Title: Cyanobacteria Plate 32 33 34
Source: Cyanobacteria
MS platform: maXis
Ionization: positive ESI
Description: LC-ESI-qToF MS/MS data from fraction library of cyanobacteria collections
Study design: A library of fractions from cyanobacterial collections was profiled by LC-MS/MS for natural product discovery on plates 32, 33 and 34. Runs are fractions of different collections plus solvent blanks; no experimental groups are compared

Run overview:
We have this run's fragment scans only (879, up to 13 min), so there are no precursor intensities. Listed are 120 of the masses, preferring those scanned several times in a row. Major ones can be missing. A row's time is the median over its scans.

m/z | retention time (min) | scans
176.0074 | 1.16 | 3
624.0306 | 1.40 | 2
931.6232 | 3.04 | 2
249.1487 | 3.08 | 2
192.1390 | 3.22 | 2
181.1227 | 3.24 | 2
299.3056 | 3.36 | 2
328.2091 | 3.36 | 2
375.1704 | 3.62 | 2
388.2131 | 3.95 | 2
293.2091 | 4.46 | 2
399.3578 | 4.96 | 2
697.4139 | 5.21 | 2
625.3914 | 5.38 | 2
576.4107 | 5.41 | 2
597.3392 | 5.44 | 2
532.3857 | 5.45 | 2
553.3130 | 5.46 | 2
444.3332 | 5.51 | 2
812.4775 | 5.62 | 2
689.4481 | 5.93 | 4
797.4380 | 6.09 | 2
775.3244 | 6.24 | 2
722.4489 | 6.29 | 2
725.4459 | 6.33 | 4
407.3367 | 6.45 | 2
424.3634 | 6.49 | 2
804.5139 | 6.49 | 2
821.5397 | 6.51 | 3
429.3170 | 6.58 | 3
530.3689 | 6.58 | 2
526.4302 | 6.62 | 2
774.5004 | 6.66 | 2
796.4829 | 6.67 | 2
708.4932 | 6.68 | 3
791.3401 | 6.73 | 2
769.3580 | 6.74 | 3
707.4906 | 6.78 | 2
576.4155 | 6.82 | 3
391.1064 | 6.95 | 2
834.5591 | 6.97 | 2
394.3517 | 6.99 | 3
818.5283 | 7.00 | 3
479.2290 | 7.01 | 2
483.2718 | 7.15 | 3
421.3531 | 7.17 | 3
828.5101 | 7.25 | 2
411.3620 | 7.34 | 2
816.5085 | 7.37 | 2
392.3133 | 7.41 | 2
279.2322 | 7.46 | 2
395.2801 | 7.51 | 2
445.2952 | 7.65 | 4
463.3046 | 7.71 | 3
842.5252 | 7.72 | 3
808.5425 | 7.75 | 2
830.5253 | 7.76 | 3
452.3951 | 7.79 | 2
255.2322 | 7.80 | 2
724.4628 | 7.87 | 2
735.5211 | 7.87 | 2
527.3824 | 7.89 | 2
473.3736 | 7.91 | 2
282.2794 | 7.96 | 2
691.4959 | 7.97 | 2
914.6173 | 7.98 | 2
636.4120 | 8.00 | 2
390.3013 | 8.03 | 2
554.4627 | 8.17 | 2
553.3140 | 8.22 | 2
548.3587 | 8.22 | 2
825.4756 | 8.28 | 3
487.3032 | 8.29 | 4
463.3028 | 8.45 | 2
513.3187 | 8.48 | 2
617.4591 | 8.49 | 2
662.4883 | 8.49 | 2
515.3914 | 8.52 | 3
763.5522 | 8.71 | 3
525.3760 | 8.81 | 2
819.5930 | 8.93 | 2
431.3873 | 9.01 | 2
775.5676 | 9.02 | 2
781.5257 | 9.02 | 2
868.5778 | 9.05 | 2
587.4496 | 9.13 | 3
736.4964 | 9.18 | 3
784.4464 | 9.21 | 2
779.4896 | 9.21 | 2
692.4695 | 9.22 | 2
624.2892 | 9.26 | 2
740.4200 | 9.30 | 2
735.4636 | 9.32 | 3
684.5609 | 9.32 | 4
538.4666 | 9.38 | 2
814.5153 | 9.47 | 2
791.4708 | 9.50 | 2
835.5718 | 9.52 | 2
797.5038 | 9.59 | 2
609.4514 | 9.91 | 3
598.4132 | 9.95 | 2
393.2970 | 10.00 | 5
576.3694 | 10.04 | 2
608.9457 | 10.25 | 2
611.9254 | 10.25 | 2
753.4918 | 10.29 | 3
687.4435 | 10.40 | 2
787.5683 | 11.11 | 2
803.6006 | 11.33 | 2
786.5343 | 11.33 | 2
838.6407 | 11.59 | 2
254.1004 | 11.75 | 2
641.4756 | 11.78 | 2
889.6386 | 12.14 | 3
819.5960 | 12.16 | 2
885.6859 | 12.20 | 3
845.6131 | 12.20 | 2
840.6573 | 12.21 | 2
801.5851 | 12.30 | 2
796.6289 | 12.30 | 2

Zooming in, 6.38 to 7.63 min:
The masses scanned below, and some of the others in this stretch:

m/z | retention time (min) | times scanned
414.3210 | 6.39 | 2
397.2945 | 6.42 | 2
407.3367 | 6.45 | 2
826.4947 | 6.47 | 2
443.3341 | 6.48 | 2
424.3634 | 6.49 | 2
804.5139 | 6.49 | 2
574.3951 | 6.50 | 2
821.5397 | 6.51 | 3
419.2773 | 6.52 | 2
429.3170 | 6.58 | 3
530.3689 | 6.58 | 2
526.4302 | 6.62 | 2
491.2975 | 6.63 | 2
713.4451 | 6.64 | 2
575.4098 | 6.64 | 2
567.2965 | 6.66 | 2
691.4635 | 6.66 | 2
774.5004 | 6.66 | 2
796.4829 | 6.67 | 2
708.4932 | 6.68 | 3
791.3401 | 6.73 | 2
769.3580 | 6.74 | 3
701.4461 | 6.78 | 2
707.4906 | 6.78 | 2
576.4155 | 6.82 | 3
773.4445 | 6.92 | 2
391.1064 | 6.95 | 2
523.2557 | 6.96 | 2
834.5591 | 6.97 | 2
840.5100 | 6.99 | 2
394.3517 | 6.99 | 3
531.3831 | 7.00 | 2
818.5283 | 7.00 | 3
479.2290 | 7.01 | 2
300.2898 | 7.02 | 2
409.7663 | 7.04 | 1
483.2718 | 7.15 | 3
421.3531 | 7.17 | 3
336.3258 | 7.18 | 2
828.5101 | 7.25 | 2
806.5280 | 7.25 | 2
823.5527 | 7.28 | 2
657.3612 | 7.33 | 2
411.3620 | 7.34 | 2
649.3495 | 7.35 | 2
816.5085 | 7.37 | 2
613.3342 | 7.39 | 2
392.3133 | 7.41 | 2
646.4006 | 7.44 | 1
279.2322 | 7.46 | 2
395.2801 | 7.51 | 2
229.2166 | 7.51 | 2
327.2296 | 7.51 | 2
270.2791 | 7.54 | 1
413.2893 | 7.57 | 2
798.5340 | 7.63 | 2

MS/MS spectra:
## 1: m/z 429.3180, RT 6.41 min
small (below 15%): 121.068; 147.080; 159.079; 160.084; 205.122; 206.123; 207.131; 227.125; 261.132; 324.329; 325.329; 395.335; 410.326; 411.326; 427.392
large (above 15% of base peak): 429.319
The ion is C22H46NaO6+. This ion alone may not settle the call.

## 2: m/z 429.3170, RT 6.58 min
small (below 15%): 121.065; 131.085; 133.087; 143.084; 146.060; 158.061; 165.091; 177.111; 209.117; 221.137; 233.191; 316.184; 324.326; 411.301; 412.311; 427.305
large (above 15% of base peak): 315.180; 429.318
Low-mass fragments fit 131.085 C10H11+, 121.065 C8H9O+.

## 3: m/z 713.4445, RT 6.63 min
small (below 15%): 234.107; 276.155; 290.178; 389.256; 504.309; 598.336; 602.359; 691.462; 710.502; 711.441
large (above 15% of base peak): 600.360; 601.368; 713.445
Ion C37H62N4NaO8+, likely [M+Na]+ of C37H62N4O8; structure open.
Annotated peaks:
- 601.368 C33H54NaO8+
- 598.336 C32H49NNaO8+
- 276.155 C11H22N3O5+
Chance of each structure for C37H62N4O8 [M+Na]+:
- Veraguamide G, C=CCCCC1OC(=O)C(C(C)C)N(C)C(=O)C2CCCN2C(=O)C(C(C)CC)OC(=O)C(C(C)C)N(C)C(=O)C(C(C)C)N=C(O)C1C (32%)
- C=CCCCCC1OC(=O)C(C(C)C)N(C)C(=O)C2CCCN2C(=O)C(C(C)CC)OC(=O)C(C(C)C)NC(=O)C(C(C)C)NC(=O)C1C (in silico) (5%)
- not listed (63%)

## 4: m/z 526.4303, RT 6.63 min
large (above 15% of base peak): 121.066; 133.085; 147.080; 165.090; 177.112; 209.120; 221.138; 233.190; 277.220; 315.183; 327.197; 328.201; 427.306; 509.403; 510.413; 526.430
Best ion formula, uncertain: C27H60NO8+. A better scan would help confirm this.

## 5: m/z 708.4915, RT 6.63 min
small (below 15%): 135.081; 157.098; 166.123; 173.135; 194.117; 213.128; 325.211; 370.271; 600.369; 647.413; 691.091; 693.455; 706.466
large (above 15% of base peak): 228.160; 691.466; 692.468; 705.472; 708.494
Comes out with scan 3, and together they fit one molecule, C37H62N4O8, as [M+Na]+ there and [M+NH4]+ here. That would make the ion C37H66N5O8+.
Annotated peaks:
- 708.494 C37H66N5O8+ precursor
- 692.468 C37H64N4O8+•
- 691.466 C37H63N4O8+ (loss of NH3)
- 647.413 C35H57N3O8+•
- 228.160 C12H22NO3+
- 213.128 C15H17O+
- 194.117 C11H16NO2+
- 166.123 C10H16NO+
- 135.081 C9H11O+

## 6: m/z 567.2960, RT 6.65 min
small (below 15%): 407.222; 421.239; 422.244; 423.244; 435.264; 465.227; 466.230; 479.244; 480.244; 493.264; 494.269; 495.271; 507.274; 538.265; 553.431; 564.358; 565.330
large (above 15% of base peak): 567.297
Ion C34H39N4O4+, likely [M+H]+ of C34H38N4O4; structure open. Likely class: Tetrapyrroles and derivatives.
Annotated peaks:
- 567.297 C34H39N4O4+ precursor
- 507.274 C32H35N4O2+ (loss of C2H4O2)
- 494.269 C33H36NO3+ (loss of CH3N3O)
- 493.264 C33H35NO3+•
- 479.244 C30H31N4O2+ (loss of C4H8O2)
- 466.230 C33H28N3+
- 465.227 C29H29N4O2+
- 435.264 C27H35N2O3+
- 421.239 C28H29N4+

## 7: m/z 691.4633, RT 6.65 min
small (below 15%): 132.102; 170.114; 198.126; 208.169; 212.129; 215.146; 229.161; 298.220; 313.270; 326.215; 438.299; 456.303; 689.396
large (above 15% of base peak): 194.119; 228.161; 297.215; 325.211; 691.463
Comes out with scan 3, and together they fit one molecule, C37H62N4O8, as [M+Na]+ there and [M+H]+ here. The ion is then C37H63N4O8+.
Annotated peaks:
- 691.463 C37H63N4O8+ precursor
- 325.211 C17H29N2O4+
- 297.215 C11H29N4O5+
- 228.161 C12H22NO3+
- 212.129 C11H18NO3+
- 208.169 C13H22NO+
- 132.102 C6H14NO2+

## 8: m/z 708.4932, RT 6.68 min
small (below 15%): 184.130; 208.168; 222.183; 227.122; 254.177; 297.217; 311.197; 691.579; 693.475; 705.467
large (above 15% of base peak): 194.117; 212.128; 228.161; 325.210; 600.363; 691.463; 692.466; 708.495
Comes out with scan 3, and the two masses fit one molecule, C37H62N4O8, as [M+Na]+ there and [M+NH4]+ here. That would make the ion C37H66N5O8+.
Annotated peaks:
- 708.495 C37H66N5O8+ precursor
- 691.463 C37H63N4O8+ (loss of NH3)
- 311.197 C16H27N2O4+
- 297.217 C16H29N2O3+
- 228.161 C15H20N2+•
- 212.128 C11H18NO3+
- 194.117 C11H16NO2+

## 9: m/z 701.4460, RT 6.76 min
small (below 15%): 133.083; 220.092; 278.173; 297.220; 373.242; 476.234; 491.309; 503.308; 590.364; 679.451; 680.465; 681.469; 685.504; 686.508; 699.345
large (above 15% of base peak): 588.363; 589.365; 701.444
Best ion formula, uncertain: C36H62N4NaO8+. Likely class: Peptidomimetics.
Annotated peaks:
- 701.444 C36H62N4NaO8+ precursor
- 590.364 C31H53NNaO8+
- 476.234 C22H35N3NaO7+
- 220.092 C7H14N3O5+
Chance of each structure for C36H62N4O8 [M+Na]+:
- Veraguamide J, CCCCCC1OC(=O)C(C(C)C)N(C)C(=O)C2CCCN2C(=O)C(C(C)C)OC(=O)C(C(C)C)N(C)C(=O)C(C(C)C)NC(=O)C1C (41%)
- CCCCCC1OC(=O)C(C(C)C)NC(=O)C2CCCN2C(=O)C(C(C)CC)OC(=O)C(C(C)C)N(C)C(=O)C(C(C)C)NC(=O)C1C (in silico) (4%)
- CCCCCC1OC(=O)C(C(C)C)N(C)C(=O)C2CCCN2C(=O)C(C(C)CC)OC(=O)C(C(C)C)NC(=O)C(C(C)C)NC(=O)C1C (in silico) (3%)
- not listed (52%)

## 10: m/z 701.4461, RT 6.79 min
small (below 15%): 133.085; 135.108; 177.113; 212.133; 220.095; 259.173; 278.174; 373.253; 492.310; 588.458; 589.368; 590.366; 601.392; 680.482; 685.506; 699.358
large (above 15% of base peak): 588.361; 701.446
Best ion formula, uncertain: C36H62N4NaO8+. A better scan would help confirm this.
Annotated peaks:
- 701.446 C36H62N4NaO8+ precursor
- 259.173 C9H24N4NaO3+
- 220.095 C10H15NNaO3+
Chance of each structure for C36H62N4O8 [M+Na]+:
- Veraguamide J, CCCCCC1OC(=O)C(C(C)C)N(C)C(=O)C2CCCN2C(=O)C(C(C)C)OC(=O)C(C(C)C)N(C)C(=O)C(C(C)C)NC(=O)C1C (29%)
- CCCCCC1OC(=O)C(C(C)C)NC(=O)C2CCCN2C(=O)C(C(C)CC)OC(=O)C(C(C)C)N(C)C(=O)C(C(C)C)NC(=O)C1C (in silico) (3%)
- not listed (68%)

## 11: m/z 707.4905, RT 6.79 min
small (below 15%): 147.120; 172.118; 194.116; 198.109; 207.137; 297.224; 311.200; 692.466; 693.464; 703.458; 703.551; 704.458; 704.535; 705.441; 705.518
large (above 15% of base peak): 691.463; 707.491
Best ion formula, uncertain: C35H72NaO12+. This ion alone may not settle the call.

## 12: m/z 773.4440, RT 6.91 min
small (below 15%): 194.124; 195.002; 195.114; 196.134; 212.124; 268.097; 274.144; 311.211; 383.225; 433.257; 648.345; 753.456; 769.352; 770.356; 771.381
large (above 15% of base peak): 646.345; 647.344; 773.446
Ion C42H62N4NaO8+, likely [M+Na]+ of C42H62N4O8; structure open.
Annotated peaks:
- 773.446 C42H62N4NaO8+ precursor
- 274.144 C16H20NO3+
- 268.097 C16H14NO3+
- 212.124 C6H18N3O5+
- 196.134 C11H18NO2+
- 195.002 C5H4N2NaO5+
Chance of each structure for C42H62N4O8 [M+Na]+:
- C#CCCCC1OC(=O)C(C(C)CC)N(C)C(=O)C2CCCN2C(=O)C(Cc2ccccc2)OC(=O)C(C(C)CC)N(C)C(=O)C(C(C)C)NC(=O)C1C (in silico) (22%)
- not listed (78%)

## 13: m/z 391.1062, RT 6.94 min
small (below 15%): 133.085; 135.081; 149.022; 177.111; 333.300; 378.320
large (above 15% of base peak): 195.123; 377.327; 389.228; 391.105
The ion is C21H21NaO4P+. This ion alone may not settle the call. Some main peaks are unassigned, so the spectrum may be mixed.

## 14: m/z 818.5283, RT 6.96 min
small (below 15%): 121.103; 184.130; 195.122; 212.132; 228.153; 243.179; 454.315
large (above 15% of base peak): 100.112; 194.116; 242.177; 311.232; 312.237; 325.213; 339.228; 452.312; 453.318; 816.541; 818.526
Ion C43H72N5O10+, likely [M+H]+ of C43H71N5O10; structure open. This ion alone may not settle the call.
Annotated peaks:
- 818.526 C43H72N5O10+ precursor
- 452.312 C24H42N3O5+
- 339.228 C18H31N2O4+
- 325.213 C17H29N2O4+
- 311.232 C17H31N2O3+
- 242.177 C13H24NO3+
- 212.132 C14H16N2+•
- 195.122 C8H19O5+
- 100.112 C6H14N+

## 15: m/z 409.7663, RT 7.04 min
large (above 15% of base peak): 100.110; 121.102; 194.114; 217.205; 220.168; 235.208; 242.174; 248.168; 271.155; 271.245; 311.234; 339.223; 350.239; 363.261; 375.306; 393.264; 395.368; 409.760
Low-mass fragments fit 121.102 C9H13+.

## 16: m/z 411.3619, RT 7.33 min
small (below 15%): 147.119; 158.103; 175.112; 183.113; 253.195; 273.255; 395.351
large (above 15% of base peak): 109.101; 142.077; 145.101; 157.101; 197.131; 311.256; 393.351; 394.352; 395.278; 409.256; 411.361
The ion is C29H47O+. Likely class: Steroids and steroid derivatives.
Annotated peaks:
- 411.361 C29H47O+ precursor
- 393.351 C29H45+ (loss of H2O)
- 253.195 C19H25+
- 175.112 C12H15O+
- 157.101 C12H13+
- 145.101 C11H13+
- 142.077 C11H10+•
- 109.101 C8H13+
Chance of each structure for C29H46O [M+H]+:
- CCC(C=CC(C)C1CCC2C3CC(=O)C45CC4CCC5(C)C3CCC12C)C(C)C (14%)
- CCC(C=CC(C)C1CCC2C3=CCC4=CC(O)CCC4(C)C3CCC21C)C(C)C (13%)
- 7-dehydroporiferasterol, CCC(C=CC(C)C1CCC2C3=CC=C4CC(O)CCC4(C)C3CCC21C)C(C)C (12%)
- not listed (61%)

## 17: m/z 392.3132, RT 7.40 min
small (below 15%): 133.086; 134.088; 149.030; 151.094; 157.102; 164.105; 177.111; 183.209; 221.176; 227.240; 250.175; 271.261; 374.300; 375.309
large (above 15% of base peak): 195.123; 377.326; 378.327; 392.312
Best ion formula, uncertain: C24H42NO3+. A better scan would help confirm this. Some main peaks are unassigned, so the spectrum may be mixed.

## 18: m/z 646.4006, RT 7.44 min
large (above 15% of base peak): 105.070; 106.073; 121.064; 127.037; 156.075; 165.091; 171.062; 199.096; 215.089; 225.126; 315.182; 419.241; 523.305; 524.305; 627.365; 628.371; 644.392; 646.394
Low-mass fragments fit 105.070 C8H9+.

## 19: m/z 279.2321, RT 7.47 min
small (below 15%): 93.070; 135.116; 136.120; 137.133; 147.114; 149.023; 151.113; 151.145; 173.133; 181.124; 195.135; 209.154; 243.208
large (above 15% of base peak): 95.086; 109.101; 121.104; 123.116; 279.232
The ion is C18H31O2+. A better scan would help confirm this.

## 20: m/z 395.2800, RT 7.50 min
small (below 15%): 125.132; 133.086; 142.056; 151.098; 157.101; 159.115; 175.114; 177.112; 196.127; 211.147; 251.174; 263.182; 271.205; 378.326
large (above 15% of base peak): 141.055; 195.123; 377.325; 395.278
Best ion formula, uncertain: C23H39O5+. This ion alone may not settle the call.
Annotated peaks:
- 395.278 C23H39O5+ precursor
- 211.147 C16H19+
- 195.123 C8H19O5+
- 157.101 C12H13+
- 151.098 C6H15O4+
- 141.055 C7H9O3+
- 125.132 C9H17+

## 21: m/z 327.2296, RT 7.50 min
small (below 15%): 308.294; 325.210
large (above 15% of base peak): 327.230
Best ion formula, uncertain: C20H32NaO2+. A better scan would help confirm this.

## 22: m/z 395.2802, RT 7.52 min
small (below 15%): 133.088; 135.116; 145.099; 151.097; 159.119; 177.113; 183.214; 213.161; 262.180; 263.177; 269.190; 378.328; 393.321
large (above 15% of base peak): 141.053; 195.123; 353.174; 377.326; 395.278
Best ion formula, uncertain: C23H39O5+. This ion alone may not settle the call.

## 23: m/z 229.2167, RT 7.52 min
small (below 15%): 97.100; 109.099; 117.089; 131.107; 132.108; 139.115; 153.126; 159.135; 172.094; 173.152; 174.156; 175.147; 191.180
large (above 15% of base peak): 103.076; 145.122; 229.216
Ion C14H29O2+, likely [M+H]+ of C14H28O2; structure open.

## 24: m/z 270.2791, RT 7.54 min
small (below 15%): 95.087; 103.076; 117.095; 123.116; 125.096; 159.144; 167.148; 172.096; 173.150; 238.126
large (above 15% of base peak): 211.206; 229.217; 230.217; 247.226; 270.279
Neutral losses: C3H9N to 211.206.

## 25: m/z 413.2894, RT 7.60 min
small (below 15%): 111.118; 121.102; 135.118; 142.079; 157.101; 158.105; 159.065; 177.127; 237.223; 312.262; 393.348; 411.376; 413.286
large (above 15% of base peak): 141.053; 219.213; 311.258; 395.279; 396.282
Best ion formula, uncertain: C23H41O6+.
Annotated peaks:
- 413.286 C23H41O6+ precursor
- 395.279 C23H39O5+ (loss of H2O)
- 311.258 C19H35O3+
- 177.127 C12H17O+
- 159.065 C7H11O4+
- 157.101 C12H13+
- 141.053 C7H9O3+
- 135.118 C10H15+
- 121.102 C9H13+
- 111.118 C8H15+

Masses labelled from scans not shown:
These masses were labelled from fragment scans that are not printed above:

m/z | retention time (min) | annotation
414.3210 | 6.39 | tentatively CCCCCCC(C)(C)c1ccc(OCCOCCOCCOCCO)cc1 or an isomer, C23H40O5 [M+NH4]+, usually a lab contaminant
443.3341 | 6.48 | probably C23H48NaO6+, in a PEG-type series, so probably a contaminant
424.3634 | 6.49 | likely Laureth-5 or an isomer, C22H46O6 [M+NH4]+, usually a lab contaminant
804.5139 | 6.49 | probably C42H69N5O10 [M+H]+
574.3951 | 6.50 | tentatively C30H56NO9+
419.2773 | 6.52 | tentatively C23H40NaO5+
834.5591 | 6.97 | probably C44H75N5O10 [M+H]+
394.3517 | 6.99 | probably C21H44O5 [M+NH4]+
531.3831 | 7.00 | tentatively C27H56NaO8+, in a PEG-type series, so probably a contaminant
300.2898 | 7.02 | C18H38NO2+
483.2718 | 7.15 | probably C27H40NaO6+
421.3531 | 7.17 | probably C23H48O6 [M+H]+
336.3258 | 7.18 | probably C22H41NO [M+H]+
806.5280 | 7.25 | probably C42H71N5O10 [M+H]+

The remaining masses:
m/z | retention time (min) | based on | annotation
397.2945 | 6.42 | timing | probably [M+H]+ of the molecule that gives 414.3210 (tentatively CCCCCCC(C)(C)c1ccc(OCCOCCOCCOCCO)cc1 or an isomer), usually a lab contaminant
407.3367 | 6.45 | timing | probably [M+H]+ of the molecule that gives 424.3634 (likely Laureth-5 or an isomer), usually a lab contaminant
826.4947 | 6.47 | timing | probably [M+Na]+ of the molecule that gives 804.5139 (C42H69N5O10)
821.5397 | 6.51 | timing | probably [M+NH4]+ of the molecule that gives 804.5139 (C42H69N5O10)
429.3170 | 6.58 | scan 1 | probably C22H46NaO6+
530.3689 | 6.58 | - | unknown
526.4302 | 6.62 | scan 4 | tentatively C27H60NO8+
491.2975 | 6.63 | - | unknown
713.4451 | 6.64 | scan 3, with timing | probably [M+Na]+ of the molecule that gives 691.4635 (C37H62N4O8)
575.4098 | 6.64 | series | likely an ethoxylated polymer, in a series 44.026 Da apart in neutral mass
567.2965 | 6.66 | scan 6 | probably C34H38N4O4 [M+H]+
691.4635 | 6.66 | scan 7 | probably C37H62N4O8 [M+H]+
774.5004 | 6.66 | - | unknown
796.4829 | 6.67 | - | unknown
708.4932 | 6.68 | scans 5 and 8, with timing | probably [M+NH4]+ of the molecule that gives 691.4635 (C37H62N4O8)
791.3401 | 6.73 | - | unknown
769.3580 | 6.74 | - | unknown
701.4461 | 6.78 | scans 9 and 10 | tentatively C36H62N4NaO8+
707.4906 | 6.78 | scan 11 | tentatively C35H72NaO12+, in a PEG-type series, so probably a contaminant
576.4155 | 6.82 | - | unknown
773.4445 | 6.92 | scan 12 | probably C42H62N4O8 [M+Na]+
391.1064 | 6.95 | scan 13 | probably C21H21NaO4P+ (the spectrum may be mixed)
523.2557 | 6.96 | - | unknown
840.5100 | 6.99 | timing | probably [M+Na]+ of the molecule that gives 818.5283 (C43H71N5O10)
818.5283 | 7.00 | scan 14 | probably C43H71N5O10 [M+H]+
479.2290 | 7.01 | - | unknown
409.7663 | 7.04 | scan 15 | unknown
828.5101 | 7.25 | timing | probably [M+Na]+ of the molecule that gives 806.5280 (C42H71N5O10)
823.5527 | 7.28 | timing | probably [M+NH4]+ of the molecule that gives 806.5280 (C42H71N5O10)
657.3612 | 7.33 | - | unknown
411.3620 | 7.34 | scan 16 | C29H47O+
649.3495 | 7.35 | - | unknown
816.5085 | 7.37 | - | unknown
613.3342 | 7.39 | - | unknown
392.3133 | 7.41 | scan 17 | tentatively C24H42NO3+ (the spectrum may be mixed)
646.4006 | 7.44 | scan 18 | unknown
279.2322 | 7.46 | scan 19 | probably C18H31O2+
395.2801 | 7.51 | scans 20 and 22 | tentatively C23H39O5+
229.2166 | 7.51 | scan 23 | probably C14H28O2 [M+H]+
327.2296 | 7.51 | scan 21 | tentatively C20H32NaO2+
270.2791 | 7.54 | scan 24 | unknown
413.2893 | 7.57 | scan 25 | tentatively C23H41O6+
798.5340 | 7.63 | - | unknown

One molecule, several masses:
- At 6.39 min, 2 masses probably come from one molecule, tentatively CCCCCCC(C)(C)c1ccc(OCCOCCOCCOCCO)cc1 or an isomer (C23H40O5), usually a lab contaminant: 414.3210 [M+NH4]+ and 397.2945 [M+H]+.
- At 6.49 min, 2 masses probably come from one molecule, likely Laureth-5 or an isomer (C22H46O6), usually a lab contaminant: 424.3634 [M+NH4]+ and 407.3367 [M+H]+.
- At 6.49 min, 3 masses probably come from one molecule, C42H69N5O10: 804.5139 [M+H]+, 826.4947 [M+Na]+ and 821.5397 [M+NH4]+.
- At 6.66 min, 3 masses probably come from one molecule, C37H62N4O8: 691.4635 [M+H]+, 713.4451 [M+Na]+ and 708.4932 [M+NH4]+.
- At 7.00 min, 2 masses probably come from one molecule, C43H71N5O10: 818.5283 [M+H]+ and 840.5100 [M+Na]+.
- At 7.25 min, 3 masses probably come from one molecule, C42H71N5O10: 806.5280 [M+H]+, 828.5101 [M+Na]+ and 823.5527 [M+NH4]+.